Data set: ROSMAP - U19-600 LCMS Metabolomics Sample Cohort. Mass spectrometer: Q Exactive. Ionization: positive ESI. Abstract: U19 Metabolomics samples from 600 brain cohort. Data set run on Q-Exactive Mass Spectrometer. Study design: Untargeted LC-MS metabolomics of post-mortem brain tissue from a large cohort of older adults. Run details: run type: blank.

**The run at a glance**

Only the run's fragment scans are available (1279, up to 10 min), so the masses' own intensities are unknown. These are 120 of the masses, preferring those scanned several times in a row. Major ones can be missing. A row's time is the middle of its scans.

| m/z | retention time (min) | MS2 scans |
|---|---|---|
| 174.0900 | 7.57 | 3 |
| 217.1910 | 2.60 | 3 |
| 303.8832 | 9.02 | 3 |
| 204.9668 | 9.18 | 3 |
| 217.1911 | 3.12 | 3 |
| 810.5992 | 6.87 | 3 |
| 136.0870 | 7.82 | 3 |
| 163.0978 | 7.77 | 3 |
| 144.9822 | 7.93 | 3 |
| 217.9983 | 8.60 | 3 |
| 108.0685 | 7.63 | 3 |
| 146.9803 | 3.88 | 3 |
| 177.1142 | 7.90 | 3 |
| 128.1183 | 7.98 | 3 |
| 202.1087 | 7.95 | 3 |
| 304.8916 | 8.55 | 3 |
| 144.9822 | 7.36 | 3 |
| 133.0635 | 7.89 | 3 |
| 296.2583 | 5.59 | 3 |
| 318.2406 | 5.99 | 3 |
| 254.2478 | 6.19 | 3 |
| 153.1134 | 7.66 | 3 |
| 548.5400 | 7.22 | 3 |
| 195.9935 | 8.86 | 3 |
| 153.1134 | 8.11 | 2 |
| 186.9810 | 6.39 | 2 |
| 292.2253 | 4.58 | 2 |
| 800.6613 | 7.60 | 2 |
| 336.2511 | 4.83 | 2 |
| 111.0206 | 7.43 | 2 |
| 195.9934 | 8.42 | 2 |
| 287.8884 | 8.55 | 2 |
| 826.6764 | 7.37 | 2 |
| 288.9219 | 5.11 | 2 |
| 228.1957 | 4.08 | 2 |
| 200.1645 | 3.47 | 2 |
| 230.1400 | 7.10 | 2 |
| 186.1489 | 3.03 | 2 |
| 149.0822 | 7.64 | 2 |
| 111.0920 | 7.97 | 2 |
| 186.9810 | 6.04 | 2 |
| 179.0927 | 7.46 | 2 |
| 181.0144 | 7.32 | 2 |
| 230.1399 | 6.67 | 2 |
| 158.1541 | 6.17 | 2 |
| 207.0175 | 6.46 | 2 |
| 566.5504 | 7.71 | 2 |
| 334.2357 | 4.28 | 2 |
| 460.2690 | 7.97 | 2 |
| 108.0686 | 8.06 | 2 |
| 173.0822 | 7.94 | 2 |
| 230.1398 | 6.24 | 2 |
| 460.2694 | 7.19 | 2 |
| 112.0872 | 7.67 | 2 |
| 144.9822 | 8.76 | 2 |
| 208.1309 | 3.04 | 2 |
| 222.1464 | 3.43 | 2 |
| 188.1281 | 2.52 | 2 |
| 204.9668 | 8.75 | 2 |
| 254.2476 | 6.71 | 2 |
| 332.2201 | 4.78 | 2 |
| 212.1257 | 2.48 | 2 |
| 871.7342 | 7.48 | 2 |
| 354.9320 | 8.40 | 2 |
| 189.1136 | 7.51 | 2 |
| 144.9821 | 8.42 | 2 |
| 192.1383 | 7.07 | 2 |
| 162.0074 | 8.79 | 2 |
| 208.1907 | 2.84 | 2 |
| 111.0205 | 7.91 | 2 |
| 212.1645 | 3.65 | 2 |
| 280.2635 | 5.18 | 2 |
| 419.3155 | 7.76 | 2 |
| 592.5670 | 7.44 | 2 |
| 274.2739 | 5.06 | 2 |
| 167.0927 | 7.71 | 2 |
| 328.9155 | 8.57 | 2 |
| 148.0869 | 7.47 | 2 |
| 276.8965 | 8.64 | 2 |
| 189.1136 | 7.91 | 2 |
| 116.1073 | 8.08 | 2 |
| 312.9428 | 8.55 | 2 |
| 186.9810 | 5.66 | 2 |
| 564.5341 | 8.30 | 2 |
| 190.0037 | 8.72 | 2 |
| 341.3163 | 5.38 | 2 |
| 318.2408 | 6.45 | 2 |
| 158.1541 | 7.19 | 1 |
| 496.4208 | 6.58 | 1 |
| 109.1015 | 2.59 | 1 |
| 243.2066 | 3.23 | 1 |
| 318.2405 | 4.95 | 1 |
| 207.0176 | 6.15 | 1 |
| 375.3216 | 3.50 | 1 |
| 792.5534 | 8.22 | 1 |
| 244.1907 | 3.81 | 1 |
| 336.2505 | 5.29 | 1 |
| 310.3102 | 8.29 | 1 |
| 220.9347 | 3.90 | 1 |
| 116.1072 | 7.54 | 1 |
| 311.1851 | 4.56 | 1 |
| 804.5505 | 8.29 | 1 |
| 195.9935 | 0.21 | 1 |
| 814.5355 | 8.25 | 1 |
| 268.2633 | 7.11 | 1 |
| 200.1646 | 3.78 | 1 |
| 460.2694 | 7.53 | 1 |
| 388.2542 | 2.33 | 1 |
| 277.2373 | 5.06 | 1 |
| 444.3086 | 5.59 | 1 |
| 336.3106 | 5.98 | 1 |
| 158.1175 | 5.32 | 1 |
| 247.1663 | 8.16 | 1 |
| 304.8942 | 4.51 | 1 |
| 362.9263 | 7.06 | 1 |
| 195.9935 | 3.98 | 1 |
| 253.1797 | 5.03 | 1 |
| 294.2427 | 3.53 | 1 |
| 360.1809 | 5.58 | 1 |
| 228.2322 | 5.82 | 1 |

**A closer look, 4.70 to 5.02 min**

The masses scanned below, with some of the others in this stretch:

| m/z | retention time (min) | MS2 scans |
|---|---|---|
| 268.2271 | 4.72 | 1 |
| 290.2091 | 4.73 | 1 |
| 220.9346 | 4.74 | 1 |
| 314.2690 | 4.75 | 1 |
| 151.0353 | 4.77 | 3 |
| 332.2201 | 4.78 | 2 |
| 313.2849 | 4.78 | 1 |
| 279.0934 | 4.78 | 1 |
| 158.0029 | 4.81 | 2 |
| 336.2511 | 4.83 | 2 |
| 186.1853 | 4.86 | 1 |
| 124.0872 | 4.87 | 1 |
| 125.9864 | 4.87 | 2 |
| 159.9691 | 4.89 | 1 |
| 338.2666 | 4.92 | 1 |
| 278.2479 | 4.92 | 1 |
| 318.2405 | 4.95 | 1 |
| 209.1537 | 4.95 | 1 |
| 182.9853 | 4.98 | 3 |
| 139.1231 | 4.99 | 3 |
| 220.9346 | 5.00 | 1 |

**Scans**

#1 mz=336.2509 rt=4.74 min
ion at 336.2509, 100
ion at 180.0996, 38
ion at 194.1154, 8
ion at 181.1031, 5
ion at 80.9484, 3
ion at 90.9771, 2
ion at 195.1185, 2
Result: Tentative composition C18H35NNaO3+. A better scan would help confirm this.
Annotated peaks: m/z 180.0996 C8H15NNaO2+; m/z 194.1154 C9H17NNaO2+; m/z 336.2509 C18H35NNaO3+ (precursor)

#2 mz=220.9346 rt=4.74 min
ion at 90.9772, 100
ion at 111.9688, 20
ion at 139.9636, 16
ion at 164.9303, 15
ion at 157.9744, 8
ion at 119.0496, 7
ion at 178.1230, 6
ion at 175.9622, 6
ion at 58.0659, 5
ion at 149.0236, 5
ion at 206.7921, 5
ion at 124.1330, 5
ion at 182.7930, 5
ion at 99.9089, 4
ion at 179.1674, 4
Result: Likely inorganic or metal-containing ion.

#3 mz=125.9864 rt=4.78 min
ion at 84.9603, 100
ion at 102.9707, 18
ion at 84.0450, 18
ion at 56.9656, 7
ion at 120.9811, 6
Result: Reads as calcium adduct ion (CaC3H4NO2+).

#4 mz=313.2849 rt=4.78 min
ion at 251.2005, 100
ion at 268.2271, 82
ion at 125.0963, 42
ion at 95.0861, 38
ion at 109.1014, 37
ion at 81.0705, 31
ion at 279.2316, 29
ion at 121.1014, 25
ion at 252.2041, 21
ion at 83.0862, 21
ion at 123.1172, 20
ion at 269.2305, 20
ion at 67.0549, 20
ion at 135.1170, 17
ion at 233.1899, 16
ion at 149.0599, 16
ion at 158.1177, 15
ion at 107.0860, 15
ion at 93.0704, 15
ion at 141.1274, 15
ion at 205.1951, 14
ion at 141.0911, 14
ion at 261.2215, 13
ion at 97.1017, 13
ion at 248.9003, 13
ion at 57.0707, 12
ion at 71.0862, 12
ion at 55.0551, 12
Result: Tentative composition C18H37N2O2+. This ion alone may not settle the call.
Annotated peaks: m/z 55.0551 C4H7+; m/z 57.0707 C4H9+; m/z 67.0549 C5H7+; m/z 71.0862 C5H11+; m/z 81.0705 C6H9+; m/z 83.0862 C6H11+; m/z 93.0704 C7H9+; m/z 95.0861 C7H11+; m/z 97.1017 C7H13+; m/z 107.0860 C8H11+; m/z 109.1014 C8H13+; m/z 121.1014 C9H13+; m/z 123.1172 C9H15+; m/z 125.0963 C8H13O+; m/z 135.1170 C10H15+; m/z 141.0911 C8H13O2+; m/z 141.1274 C9H17O+; m/z 158.1177 C8H16NO2+; m/z 205.1951 C15H25+; m/z 268.2271 C16H30NO2+ (C2H7N lost)

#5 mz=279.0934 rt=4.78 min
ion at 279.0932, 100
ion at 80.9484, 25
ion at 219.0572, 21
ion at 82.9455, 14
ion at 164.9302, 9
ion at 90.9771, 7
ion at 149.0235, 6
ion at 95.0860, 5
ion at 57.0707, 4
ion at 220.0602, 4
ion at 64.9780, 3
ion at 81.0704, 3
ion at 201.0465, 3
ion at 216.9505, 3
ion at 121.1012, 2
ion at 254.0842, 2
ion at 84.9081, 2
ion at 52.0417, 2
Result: Tentative composition C18H16OP+.

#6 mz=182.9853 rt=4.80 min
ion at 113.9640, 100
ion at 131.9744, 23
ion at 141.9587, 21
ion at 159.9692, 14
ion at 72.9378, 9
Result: Likely inorganic or metal-containing ion.

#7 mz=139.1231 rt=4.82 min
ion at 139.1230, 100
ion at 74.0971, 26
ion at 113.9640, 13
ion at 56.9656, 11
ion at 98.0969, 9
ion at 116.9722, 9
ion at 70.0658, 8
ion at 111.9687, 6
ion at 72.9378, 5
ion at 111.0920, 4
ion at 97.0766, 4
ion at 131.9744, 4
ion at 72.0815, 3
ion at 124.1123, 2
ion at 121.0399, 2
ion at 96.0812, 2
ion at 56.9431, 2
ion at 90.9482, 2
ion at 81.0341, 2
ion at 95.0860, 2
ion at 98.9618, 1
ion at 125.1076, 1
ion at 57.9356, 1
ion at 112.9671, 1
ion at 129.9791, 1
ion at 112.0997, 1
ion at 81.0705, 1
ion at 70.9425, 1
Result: Tentative composition C8H15N2+. This spectrum alone may not be enough to confirm it.
Annotated peaks: m/z 70.0658 C4H8N+ (C4H7N lost); m/z 72.0815 C4H10N+ (C4H5N lost); m/z 74.0971 C4H12N+ (C4H3N lost); m/z 81.0705 C6H9+ (C2H6N2 lost); m/z 95.0860 C7H11+ (CH4N2 lost); m/z 96.0812 C6H10N+ (C2H5N lost); m/z 97.0766 C5H9N2+ (C3H6 lost); m/z 98.0969 C6H12N+ (C2H3N lost); m/z 111.0920 C6H11N2+ (C2H4 lost); m/z 125.1076 C7H13N2+ (CH2 lost); m/z 139.1230 C8H15N2+ (precursor)

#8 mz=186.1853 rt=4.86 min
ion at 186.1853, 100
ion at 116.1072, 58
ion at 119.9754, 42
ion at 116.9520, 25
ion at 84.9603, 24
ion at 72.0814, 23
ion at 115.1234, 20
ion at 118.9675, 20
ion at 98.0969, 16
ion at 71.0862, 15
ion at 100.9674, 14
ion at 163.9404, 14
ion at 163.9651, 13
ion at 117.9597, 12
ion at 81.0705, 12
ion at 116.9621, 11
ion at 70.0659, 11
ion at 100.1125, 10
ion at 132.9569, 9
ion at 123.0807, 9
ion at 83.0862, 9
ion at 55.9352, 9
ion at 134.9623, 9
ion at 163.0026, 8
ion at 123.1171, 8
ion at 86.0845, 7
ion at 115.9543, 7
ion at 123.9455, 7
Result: Likely formula C11H23NO ([M+H]+, ion C11H24NO+).

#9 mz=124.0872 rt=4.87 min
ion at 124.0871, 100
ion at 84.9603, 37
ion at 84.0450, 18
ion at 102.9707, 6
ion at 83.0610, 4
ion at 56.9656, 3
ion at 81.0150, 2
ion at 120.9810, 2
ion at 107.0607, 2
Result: Tentative composition C6H10N3+. A better scan would help confirm this.

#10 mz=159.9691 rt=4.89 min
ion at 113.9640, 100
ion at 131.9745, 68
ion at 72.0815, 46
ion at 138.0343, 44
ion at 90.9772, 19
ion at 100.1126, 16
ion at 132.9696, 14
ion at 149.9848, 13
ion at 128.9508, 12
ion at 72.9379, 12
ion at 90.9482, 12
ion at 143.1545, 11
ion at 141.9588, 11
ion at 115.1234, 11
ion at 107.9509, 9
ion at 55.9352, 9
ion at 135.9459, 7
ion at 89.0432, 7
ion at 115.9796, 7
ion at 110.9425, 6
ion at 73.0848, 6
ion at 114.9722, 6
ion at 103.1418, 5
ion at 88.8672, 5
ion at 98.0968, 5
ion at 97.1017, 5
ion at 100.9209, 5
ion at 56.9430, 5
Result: Likely inorganic or metal-containing ion.

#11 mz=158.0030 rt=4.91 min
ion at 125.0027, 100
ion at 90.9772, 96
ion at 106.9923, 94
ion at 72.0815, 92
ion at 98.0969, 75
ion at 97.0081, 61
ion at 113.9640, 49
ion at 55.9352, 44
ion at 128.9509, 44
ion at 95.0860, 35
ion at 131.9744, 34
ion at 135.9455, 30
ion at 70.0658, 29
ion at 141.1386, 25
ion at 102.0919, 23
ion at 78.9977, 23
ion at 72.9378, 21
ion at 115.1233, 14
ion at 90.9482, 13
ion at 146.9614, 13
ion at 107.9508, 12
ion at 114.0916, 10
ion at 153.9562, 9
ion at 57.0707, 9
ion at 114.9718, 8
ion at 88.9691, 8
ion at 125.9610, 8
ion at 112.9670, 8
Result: Not annotated.

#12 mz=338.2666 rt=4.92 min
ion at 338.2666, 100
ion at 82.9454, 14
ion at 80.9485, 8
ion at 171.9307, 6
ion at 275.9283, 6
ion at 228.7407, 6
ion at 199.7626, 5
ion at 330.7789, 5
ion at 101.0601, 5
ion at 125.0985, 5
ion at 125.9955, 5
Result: The ion is C18H37NNaO3+. This ion alone may not settle the call.

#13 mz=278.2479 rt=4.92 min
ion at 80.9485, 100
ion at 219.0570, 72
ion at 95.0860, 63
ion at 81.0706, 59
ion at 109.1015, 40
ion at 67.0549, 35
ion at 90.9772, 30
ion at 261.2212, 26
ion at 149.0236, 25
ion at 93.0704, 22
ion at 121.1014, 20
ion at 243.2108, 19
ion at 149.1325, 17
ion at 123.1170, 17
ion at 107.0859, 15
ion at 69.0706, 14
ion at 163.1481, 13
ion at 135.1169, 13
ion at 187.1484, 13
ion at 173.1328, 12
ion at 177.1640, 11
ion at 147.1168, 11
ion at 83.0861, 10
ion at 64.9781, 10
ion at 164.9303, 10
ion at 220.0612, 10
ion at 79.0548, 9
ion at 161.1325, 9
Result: Tentative composition C18H32NO+.
Annotated peaks: m/z 67.0549 C5H7+; m/z 69.0706 C5H9+; m/z 79.0548 C6H7+; m/z 81.0706 C6H9+; m/z 83.0861 C6H11+; m/z 93.0704 C7H9+; m/z 95.0860 C7H11+; m/z 107.0859 C8H11+; m/z 109.1015 C8H13+; m/z 121.1014 C9H13+; m/z 123.1170 C9H15+; m/z 135.1169 C10H15+; m/z 147.1168 C11H15+; m/z 149.1325 C11H17+; m/z 161.1325 C12H17+; m/z 163.1481 C12H19+; m/z 177.1640 C13H21+; m/z 243.2108 C18H27+ (H2O + NH3 lost); m/z 261.2212 C18H29O+ (NH3 lost)

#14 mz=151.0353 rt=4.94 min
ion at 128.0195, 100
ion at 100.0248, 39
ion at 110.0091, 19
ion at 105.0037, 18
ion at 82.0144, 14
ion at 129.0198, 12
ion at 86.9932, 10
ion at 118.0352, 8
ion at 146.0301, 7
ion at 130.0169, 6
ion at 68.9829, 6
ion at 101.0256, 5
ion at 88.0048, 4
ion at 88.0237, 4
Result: Reads as magnesium adduct ion (MgC5H7N2O2+).

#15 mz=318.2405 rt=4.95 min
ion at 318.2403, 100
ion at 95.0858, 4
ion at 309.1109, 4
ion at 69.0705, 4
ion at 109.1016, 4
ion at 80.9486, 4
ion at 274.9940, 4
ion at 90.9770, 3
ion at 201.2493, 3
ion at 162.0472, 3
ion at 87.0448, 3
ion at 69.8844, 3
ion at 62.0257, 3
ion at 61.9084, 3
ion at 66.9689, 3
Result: The ion is C18H33NNaO2+. This ion alone may not settle the call.

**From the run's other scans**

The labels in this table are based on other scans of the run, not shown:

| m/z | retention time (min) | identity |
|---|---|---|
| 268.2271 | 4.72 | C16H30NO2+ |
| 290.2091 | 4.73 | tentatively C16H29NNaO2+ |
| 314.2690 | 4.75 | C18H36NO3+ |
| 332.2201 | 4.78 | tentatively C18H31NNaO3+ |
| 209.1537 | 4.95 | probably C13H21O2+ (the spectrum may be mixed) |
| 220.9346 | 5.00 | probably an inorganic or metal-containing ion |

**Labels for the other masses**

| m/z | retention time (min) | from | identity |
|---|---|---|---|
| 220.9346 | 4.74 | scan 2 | probably an inorganic or metal-containing ion |
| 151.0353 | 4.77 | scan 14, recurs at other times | probably a magnesium adduct ion (perhaps background, or a peak's tail) |
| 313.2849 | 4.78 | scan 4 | tentatively C18H37N2O2+ |
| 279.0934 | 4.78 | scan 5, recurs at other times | tentatively C18H16OP+ (perhaps background, or a peak's tail) |
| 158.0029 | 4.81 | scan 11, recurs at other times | not assigned (perhaps background, or a peak's tail) |
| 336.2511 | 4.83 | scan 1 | tentatively C18H35NNaO3+ |
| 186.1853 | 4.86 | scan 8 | probably C11H23NO [M+H]+ |
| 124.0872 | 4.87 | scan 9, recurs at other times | tentatively C6H10N3+ (perhaps background, or a peak's tail) |
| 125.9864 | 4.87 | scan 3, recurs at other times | probably a calcium adduct ion (perhaps background, or a peak's tail) |
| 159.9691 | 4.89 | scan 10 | probably an inorganic or metal-containing ion |
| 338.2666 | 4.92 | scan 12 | probably C18H37NNaO3+ |
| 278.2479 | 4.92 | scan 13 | tentatively C18H32NO+ |
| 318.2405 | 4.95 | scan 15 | probably C18H33NNaO2+ |
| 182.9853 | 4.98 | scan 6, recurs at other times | probably an inorganic or metal-containing ion (perhaps background, or a peak's tail) |
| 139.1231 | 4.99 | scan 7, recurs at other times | tentatively C8H15N2+ (perhaps background, or a peak's tail) |